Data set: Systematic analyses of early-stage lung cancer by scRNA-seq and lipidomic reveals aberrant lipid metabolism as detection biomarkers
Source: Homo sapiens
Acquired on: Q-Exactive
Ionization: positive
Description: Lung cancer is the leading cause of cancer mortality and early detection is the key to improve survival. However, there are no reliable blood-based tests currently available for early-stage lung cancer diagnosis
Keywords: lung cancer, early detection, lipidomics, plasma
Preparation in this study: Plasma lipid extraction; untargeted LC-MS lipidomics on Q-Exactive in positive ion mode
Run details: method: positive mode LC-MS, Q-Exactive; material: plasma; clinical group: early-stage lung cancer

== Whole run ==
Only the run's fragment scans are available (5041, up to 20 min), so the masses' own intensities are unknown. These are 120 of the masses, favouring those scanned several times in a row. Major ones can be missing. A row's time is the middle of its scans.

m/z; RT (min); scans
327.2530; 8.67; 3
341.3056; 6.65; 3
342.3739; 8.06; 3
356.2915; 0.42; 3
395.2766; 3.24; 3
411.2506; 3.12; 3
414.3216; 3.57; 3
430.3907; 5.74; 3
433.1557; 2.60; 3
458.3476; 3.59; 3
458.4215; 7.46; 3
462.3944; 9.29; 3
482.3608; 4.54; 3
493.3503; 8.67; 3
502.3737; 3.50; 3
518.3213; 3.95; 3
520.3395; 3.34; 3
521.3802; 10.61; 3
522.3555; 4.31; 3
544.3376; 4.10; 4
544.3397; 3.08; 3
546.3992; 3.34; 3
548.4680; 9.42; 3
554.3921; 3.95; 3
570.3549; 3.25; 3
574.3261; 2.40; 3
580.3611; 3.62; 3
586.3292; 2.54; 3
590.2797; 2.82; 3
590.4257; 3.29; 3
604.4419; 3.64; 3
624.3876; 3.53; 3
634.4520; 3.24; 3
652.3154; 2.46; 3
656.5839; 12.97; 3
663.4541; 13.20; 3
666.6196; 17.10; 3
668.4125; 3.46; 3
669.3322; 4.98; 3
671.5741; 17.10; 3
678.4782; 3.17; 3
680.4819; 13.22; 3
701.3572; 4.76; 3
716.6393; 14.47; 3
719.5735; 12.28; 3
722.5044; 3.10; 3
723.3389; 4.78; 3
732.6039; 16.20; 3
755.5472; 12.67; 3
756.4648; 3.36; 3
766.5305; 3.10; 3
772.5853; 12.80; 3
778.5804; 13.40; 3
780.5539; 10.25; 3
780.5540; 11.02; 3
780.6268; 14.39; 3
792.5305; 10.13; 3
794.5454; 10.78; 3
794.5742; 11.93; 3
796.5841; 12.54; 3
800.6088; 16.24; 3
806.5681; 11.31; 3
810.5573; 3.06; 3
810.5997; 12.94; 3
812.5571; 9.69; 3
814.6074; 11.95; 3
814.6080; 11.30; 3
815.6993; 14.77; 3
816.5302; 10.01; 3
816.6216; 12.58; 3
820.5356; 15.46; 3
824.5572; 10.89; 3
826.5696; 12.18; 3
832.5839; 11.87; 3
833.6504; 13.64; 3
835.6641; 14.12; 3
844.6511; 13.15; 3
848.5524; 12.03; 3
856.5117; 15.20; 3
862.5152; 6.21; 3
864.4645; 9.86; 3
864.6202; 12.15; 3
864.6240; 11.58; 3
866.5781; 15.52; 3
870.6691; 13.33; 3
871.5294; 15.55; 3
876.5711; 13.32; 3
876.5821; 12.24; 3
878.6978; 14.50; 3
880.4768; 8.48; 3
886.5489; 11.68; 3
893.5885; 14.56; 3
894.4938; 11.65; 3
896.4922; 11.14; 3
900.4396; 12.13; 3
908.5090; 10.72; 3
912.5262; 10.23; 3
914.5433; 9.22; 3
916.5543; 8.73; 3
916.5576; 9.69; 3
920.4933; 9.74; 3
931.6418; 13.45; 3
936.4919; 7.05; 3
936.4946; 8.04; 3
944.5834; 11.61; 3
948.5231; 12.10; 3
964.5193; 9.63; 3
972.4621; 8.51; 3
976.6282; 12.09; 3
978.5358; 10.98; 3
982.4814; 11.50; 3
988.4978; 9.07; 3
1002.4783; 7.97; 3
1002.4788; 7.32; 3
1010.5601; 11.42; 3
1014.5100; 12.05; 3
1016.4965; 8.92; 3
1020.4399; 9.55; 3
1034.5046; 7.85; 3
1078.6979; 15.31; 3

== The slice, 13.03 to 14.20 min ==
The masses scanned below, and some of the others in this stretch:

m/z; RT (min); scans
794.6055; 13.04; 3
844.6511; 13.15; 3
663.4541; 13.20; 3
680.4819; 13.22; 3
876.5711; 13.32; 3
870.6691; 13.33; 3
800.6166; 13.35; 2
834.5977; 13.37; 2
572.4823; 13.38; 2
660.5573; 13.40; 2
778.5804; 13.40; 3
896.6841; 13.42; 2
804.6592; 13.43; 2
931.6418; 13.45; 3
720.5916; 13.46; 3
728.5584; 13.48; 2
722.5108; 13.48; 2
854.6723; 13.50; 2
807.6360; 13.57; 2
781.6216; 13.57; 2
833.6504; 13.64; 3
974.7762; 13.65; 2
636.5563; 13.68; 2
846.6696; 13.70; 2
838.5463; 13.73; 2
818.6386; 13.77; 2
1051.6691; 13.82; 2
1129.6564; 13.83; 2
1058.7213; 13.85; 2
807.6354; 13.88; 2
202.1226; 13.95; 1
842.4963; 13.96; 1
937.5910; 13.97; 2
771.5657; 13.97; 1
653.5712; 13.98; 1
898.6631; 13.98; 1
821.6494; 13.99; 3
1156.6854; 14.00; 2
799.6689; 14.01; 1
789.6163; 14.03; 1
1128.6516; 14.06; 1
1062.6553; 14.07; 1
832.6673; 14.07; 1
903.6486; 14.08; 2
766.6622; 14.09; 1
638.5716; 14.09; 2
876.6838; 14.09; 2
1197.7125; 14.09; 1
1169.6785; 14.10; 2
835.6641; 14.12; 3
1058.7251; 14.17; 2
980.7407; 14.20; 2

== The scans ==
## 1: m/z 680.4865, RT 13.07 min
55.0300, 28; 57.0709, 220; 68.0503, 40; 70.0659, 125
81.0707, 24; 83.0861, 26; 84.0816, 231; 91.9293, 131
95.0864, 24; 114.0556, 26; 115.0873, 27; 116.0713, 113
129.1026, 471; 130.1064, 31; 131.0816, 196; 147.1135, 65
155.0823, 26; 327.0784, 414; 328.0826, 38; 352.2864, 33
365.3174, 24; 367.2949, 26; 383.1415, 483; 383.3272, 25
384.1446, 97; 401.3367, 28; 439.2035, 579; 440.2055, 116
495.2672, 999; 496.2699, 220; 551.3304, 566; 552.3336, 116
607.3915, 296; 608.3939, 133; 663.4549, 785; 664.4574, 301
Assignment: By mass alone: 131.0816 C5H11N2O2+, 116.0713 C5H10NO2+, 84.0816 C5H10N+, 70.0659 C4H8N+, 57.0709 C4H9+.

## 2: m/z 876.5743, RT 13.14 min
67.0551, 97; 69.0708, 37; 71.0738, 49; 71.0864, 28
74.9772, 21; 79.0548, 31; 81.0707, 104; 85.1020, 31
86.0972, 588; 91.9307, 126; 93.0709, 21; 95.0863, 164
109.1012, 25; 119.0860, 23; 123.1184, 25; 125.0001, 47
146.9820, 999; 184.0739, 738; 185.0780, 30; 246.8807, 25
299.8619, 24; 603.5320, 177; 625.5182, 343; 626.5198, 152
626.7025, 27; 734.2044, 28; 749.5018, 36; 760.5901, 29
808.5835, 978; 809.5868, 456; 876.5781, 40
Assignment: By mass alone: 95.0863 C7H11+, 86.0972 C5H12N+, 81.0707 C6H9+, 67.0551 C5H7+.

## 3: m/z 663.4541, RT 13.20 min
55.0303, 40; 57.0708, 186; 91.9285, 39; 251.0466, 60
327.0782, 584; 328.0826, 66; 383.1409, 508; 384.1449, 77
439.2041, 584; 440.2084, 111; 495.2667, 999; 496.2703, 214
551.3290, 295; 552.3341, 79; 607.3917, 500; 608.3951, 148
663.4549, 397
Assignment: [M+H]+, C42H63O4P, CC(C)(C)c1ccc(OP(=O)(Oc2ccc(C(C)(C)C)cc2C(C)(C)C)Oc2ccc(C(C)(C)C)cc2C(C)(C)C)c(C(C)(C)C)c1, Tris(2,4-di-tert-butylphenyl)phosphate [level 2] Regioisomers cannot be ruled out by MS2.
Peak assignments:
  m/z 327.0782 C18H16O4P+
  m/z 383.1409 C22H24O4P+
  m/z 439.2041 C26H32O4P+
  m/z 495.2667 C30H40O4P+
  m/z 551.3290 C34H48O4P+
  m/z 607.3917 C38H56O4P+
  m/z 663.4549 precursor

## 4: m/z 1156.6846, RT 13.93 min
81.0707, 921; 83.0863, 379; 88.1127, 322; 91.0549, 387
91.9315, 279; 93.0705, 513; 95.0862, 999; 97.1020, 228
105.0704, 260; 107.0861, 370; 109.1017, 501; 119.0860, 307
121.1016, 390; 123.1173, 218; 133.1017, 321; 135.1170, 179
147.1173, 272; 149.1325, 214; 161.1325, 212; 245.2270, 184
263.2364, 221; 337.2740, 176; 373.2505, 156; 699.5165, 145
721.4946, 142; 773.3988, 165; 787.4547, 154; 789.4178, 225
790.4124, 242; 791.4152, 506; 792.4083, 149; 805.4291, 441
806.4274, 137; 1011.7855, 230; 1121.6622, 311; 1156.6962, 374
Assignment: By mass alone: 147.1173 C11H15+, 135.1170 C10H15+, 133.1017 C10H13+, 123.1173 C9H15+, 121.1016 C9H13+, 119.0860 C9H11+, 109.1017 C8H13+, 107.0861 C8H11+, 105.0704 C8H9+, 97.1020 C7H13+, 95.0862 C7H11+, 93.0705 C7H9+, 91.0549 C7H7+, 88.1127 C5H14N+, 83.0863 C6H11+, 81.0707 C6H9+.

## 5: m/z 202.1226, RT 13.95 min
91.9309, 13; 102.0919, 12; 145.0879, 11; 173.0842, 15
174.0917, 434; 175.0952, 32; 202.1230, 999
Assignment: [M+H]+ of C13H15NO; best candidate, uncertain: 6-ethoxy-2,4-dimethylquinoline, CCOc1ccc2nc(C)cc(C)c2c1. Confidence 0.66.
Peak assignments:
  m/z 174.0917 C11H12NO+
  m/z 202.1230 precursor
Chance of each structure for C13H15NO [M+H]+:
  6-ethoxy-2,4-dimethylquinoline, CCOc1ccc2nc(C)cc(C)c2c1: 0.66
  other: 0.34

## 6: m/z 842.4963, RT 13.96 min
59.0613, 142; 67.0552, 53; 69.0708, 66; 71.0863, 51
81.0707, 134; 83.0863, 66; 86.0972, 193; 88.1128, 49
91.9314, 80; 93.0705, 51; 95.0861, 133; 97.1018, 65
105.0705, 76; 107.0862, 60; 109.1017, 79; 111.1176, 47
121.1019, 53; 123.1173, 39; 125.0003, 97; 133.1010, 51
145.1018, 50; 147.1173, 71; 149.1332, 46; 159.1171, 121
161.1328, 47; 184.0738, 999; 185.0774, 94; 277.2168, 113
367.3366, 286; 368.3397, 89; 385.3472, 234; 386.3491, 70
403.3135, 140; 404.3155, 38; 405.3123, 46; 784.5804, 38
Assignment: By mass alone: 159.1171 C12H15+, 147.1173 C11H15+, 121.1019 C9H13+, 109.1017 C8H13+, 107.0862 C8H11+, 105.0705 C8H9+, 97.1018 C7H13+, 95.0861 C7H11+, 93.0705 C7H9+, 86.0972 C5H12N+, 83.0863 C6H11+, 81.0707 C6H9+, 71.0863 C5H11+, 69.0708 C5H9+, 67.0552 C5H7+, 59.0613 C2H7N2+.

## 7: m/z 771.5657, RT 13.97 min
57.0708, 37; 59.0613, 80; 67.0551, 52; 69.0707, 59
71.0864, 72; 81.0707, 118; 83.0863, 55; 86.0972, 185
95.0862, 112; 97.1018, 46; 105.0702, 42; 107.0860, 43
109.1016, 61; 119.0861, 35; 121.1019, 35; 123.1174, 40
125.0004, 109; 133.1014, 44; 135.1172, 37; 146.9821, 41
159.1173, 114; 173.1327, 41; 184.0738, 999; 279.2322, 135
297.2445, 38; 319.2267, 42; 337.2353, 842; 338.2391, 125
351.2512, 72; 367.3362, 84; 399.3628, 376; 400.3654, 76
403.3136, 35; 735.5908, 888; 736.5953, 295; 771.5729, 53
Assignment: Losses from the precursor: HCl to 735.5908. By mass alone: 159.1173 C12H15+, 109.1016 C8H13+, 95.0862 C7H11+, 86.0972 C5H12N+, 83.0863 C6H11+, 81.0707 C6H9+, 71.0864 C5H11+, 69.0707 C5H9+, 67.0551 C5H7+, 59.0613 C2H7N2+.

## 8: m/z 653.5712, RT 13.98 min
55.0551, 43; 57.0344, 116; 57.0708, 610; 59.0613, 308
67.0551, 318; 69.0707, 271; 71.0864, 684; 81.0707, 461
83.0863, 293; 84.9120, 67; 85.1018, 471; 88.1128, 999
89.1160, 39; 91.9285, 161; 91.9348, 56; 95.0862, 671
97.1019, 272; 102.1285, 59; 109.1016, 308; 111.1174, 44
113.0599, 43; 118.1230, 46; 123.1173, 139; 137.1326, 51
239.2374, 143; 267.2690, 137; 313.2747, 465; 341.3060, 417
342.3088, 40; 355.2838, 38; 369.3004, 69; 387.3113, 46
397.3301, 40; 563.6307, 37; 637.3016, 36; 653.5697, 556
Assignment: Best ion formula, uncertain: C40H77O6+. Confidence 0.53.
Peak assignments:
  m/z 55.0551 C4H7+
  m/z 57.0344 C3H5O+
  m/z 57.0708 C4H9+
  m/z 67.0551 C5H7+
  m/z 69.0707 C5H9+
  m/z 71.0864 C5H11+
  m/z 81.0707 C6H9+
  m/z 83.0863 C6H11+
  m/z 85.1018 C6H13+
  m/z 95.0862 C7H11+
  m/z 97.1019 C7H13+
  m/z 109.1016 C8H13+
  m/z 111.1174 C8H15+
  m/z 113.0599 C6H9O2+
  m/z 123.1173 C9H15+
  m/z 137.1326 C10H17+
  m/z 239.2374 C16H31O+
  m/z 267.2690 C18H35O+
  m/z 313.2747 C19H37O3+
  m/z 341.3060 C21H41O3+
  m/z 369.3004 C22H41O4+
  m/z 387.3113 C22H43O5+
  m/z 653.5697 precursor

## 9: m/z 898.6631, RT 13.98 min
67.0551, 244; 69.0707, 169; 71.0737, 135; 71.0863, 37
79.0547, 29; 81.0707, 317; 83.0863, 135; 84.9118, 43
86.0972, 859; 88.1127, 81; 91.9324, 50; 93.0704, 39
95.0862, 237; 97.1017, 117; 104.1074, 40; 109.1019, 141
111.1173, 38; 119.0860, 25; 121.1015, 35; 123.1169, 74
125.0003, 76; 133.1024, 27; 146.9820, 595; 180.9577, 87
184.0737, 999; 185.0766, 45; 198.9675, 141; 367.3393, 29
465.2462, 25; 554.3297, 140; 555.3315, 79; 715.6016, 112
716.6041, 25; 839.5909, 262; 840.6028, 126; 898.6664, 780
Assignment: Losses from the precursor: C3H9N to 839.5909. By mass alone: 123.1169 C9H15+, 109.1019 C8H13+, 97.1017 C7H13+, 95.0862 C7H11+, 88.1127 C5H14N+, 86.0972 C5H12N+, 83.0863 C6H11+, 81.0707 C6H9+, 69.0707 C5H9+, 67.0551 C5H7+.

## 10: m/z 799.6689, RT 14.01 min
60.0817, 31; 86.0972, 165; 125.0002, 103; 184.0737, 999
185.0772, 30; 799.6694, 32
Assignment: Fragments are those of a sphingomyelin. Mass fits SM 41:2;O2, C46H91N2O6P, as [M+H]+.
Peak assignments:
  m/z 86.0972 C5H12N+
  m/z 125.0002 C2H6O4P+
  m/z 799.6694 precursor

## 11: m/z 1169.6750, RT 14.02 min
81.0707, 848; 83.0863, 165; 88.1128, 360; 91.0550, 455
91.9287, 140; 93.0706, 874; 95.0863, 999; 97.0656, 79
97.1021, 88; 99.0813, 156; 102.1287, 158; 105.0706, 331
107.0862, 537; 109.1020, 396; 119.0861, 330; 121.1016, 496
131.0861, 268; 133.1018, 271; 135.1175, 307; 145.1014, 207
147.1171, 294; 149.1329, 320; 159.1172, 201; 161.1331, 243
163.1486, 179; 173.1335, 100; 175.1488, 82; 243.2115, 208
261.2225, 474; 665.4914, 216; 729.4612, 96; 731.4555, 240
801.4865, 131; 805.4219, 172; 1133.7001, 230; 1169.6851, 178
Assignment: Losses from the precursor: HCl to 1133.7001. By mass alone: 173.1335 C13H17+, 163.1486 C12H19+, 161.1331 C12H17+, 159.1172 C12H15+, 149.1329 C11H17+, 147.1171 C11H15+, 145.1014 C11H13+, 135.1175 C10H15+, 133.1018 C10H13+, 131.0861 C10H11+, 121.1016 C9H13+, 119.0861 C9H11+, 109.1020 C8H13+, 107.0862 C8H11+, 105.0706 C8H9+, 102.1287 C6H16N+, 97.1021 C7H13+, 95.0863 C7H11+, 93.0706 C7H9+, 91.0550 C7H7+, 88.1128 C5H14N+, 83.0863 C6H11+, 81.0707 C6H9+.

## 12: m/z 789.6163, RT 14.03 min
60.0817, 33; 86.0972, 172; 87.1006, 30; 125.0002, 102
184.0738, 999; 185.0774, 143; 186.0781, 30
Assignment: Tentatively the lipid PC 36:1 (C44H86NO8P, [M+H]+). What was isolated is the M+1 isotope of that ion. Confidence 0.61.

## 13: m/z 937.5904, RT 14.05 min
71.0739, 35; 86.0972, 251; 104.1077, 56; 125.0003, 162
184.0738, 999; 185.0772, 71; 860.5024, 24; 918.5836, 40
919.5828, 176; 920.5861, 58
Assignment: Best ion formula, uncertain: C50H86N2O12P+. Confidence 0.61.
Peak assignments:
  m/z 86.0972 C5H12N+
  m/z 104.1077 C5H14NO+
  m/z 125.0003 C2H6O4P+
  m/z 919.5828 C50H84N2O11P+

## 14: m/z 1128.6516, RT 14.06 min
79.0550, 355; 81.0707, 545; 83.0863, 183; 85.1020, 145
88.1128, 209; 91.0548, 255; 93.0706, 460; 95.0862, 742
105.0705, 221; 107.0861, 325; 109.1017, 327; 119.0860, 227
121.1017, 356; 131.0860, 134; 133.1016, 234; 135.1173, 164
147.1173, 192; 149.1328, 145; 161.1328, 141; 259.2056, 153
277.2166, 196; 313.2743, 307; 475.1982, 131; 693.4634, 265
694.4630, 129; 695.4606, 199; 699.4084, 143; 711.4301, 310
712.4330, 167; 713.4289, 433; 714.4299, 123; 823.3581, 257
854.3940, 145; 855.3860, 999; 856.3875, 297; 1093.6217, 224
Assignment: Losses from the precursor: H2O + NH3 to 1093.6217. By mass alone: 161.1328 C12H17+, 149.1328 C11H17+, 147.1173 C11H15+, 135.1173 C10H15+, 133.1016 C10H13+, 131.0860 C10H11+, 121.1017 C9H13+, 119.0860 C9H11+, 109.1017 C8H13+, 107.0861 C8H11+, 105.0705 C8H9+, 95.0862 C7H11+, 93.0706 C7H9+, 91.0548 C7H7+, 88.1128 C5H14N+, 85.1020 C6H13+, 83.0863 C6H11+, 81.0707 C6H9+, 79.0550 C6H7+.

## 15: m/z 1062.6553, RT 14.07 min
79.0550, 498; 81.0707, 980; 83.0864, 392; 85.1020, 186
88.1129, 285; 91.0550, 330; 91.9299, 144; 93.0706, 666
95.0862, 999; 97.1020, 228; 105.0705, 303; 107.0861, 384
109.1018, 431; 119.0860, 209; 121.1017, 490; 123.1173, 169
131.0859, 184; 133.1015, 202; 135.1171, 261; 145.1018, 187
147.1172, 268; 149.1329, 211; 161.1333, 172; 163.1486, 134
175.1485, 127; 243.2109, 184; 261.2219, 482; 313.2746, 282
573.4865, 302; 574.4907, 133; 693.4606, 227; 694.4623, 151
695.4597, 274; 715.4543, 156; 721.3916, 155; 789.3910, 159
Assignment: By mass alone: 163.1486 C12H19+, 161.1333 C12H17+, 149.1329 C11H17+, 147.1172 C11H15+, 145.1018 C11H13+, 135.1171 C10H15+, 133.1015 C10H13+, 131.0859 C10H11+, 123.1173 C9H15+, 121.1017 C9H13+, 119.0860 C9H11+, 109.1018 C8H13+, 107.0861 C8H11+, 105.0705 C8H9+, 97.1020 C7H13+, 95.0862 C7H11+, 93.0706 C7H9+, 91.0550 C7H7+, 88.1129 C5H14N+, 85.1020 C6H13+, 83.0864 C6H11+, 81.0707 C6H9+, 79.0550 C6H7+.

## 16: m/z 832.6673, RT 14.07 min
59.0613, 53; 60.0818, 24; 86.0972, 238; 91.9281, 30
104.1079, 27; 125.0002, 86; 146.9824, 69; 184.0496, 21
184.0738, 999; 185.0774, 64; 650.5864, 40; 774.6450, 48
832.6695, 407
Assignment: By mass alone: 86.0972 C5H12N+, 59.0613 C2H7N2+.

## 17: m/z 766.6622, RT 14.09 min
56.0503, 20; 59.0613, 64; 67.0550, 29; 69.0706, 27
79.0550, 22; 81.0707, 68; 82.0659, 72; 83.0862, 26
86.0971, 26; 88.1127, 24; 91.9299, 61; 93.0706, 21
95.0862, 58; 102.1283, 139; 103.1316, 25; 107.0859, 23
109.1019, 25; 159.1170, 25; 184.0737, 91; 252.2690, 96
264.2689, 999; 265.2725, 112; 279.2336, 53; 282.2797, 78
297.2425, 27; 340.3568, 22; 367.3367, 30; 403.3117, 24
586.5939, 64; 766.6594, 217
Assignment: Probably HexCer 40:1;O2, C46H89NO8, as [M+H-H2O]+. Confidence 0.81.
Peak assignments:
  m/z 81.0707 C6H9+
  m/z 82.0659 C5H8N+
  m/z 95.0862 C7H11+
  m/z 102.1283 C6H16N+
  m/z 252.2690 C17H34N+
  m/z 264.2689 C18H34N+
  m/z 279.2336 C18H31O2+
  m/z 282.2797 C18H36NO+
  m/z 586.5939 C40H76NO+
  m/z 766.6594 precursor

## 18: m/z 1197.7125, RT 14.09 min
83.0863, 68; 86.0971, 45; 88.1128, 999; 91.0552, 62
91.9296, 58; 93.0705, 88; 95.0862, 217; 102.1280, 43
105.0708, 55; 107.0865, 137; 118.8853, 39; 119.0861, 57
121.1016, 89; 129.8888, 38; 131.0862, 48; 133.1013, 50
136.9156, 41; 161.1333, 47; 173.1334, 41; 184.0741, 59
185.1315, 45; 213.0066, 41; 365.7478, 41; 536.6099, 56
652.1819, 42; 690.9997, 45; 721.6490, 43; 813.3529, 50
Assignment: By mass alone: 133.1013 C10H13+, 121.1016 C9H13+, 119.0861 C9H11+, 107.0865 C8H11+, 105.0708 C8H9+, 95.0862 C7H11+, 93.0705 C7H9+, 91.0552 C7H7+, 88.1128 C5H14N+, 83.0863 C6H11+.

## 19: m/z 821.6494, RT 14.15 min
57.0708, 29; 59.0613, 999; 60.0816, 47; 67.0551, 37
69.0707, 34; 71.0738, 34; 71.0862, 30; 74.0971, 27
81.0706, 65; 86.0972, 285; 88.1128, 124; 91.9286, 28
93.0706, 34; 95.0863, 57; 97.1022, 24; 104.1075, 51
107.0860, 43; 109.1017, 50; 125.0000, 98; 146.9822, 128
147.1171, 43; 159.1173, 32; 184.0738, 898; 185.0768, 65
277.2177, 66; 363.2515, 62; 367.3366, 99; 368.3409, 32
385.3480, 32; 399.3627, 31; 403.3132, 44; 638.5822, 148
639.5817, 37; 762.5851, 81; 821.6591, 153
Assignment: Elutes with scan 10, and together they fit one molecule, C46H91N2O6P, as [M+H]+ there and [M+Na]+ here. Tentatively the lipid SM 41:2;O2 (C46H91N2O6P, [M+Na]+). Confidence 0.59.
Peak assignments:
  m/z 59.0613 C2H7N2+
  m/z 60.0816 C3H10N+
  m/z 81.0706 C6H9+
  m/z 86.0972 C5H12N+
  m/z 88.1128 C5H14N+
  m/z 95.0863 C7H11+
  m/z 104.1075 C5H14NO+
  m/z 107.0860 C8H11+
  m/z 109.1017 C8H13+
  m/z 146.9822 C2H5NaO4P+
  m/z 147.1171 C11H15+
  m/z 277.2177 C18H29O2+
  m/z 762.5851 C43H82NNaO6P+
  m/z 821.6591 precursor

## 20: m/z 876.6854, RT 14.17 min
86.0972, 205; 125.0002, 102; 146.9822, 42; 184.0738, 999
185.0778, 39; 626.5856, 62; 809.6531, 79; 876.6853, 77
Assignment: Lipid PC O-44:6 (C52H94NO7P, [M+H]+); chains and positions are not fixed. Confidence 0.97.
Peak assignments:
  m/z 86.0972 C5H12N+
  m/z 125.0002 C2H6O4P+
  m/z 876.6853 precursor

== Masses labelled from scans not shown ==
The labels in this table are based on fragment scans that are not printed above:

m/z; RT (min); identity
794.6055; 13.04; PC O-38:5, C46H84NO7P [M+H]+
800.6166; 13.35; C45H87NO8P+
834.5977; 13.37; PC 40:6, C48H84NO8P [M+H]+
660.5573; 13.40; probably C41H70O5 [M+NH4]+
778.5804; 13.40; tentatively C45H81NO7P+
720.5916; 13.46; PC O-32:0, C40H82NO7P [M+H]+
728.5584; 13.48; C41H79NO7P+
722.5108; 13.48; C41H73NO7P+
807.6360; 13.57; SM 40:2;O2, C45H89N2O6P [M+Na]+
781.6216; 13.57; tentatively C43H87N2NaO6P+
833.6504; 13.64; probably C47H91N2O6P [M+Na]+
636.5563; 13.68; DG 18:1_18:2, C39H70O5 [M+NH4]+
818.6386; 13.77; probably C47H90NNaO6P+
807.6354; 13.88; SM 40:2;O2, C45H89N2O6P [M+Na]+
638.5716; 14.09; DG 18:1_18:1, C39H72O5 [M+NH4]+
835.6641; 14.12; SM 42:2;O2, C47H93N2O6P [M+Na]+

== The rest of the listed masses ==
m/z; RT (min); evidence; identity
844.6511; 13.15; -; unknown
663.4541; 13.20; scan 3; putatively Tris(2,4-di-tert-butylphenyl)phosphate, C42H63O4P [M+H]+, usually a lab contaminant
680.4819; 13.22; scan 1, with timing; probably [M+NH4]+ of the molecule that gives 663.4541 (putatively Tris(2,4-di-tert-butylphenyl)phosphate), usually a lab contaminant
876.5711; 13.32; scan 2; unknown
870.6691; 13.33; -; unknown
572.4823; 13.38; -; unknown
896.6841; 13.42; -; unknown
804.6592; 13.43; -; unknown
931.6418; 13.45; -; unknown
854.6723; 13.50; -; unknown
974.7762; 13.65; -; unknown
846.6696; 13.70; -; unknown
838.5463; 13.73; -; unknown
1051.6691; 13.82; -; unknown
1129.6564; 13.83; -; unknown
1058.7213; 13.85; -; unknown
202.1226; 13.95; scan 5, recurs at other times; tentatively 6-ethoxy-2,4-dimethylquinoline, C13H15NO [M+H]+ (perhaps background, or a peak's tail)
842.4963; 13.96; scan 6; unknown
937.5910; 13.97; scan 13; tentatively C50H86N2O12P+
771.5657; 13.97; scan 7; unknown
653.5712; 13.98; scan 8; tentatively C40H77O6+
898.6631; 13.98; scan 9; unknown
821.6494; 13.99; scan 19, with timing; probably [M+Na]+ of the molecule that gives 799.6689 (SM 41:2;O2)
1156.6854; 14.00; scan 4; unknown
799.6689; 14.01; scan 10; SM 41:2;O2, C46H91N2O6P [M+H]+
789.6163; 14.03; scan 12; perhaps an isotope peak of C44H87NO8P+
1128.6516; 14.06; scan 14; unknown
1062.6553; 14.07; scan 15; unknown
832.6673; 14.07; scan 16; unknown
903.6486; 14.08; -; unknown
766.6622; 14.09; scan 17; likely HexCer 40:1;O2, C46H89NO8 [M+H-H2O]+
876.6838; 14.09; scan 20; PC O-44:6, C52H94NO7P [M+H]+
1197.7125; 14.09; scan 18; unknown
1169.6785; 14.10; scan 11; unknown
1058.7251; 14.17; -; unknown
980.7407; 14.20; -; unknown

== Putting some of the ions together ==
- At 13.20 min, 2 masses probably come from one molecule, putatively Tris(2,4-di-tert-butylphenyl)phosphate (C42H63O4P), usually a lab contaminant: 663.4541 [M+H]+ and 680.4819 [M+NH4]+.
- At 14.01 min, 2 masses probably come from one molecule, SM 41:2;O2 (C46H91N2O6P): 799.6689 [M+H]+ and 821.6494 [M+Na]+.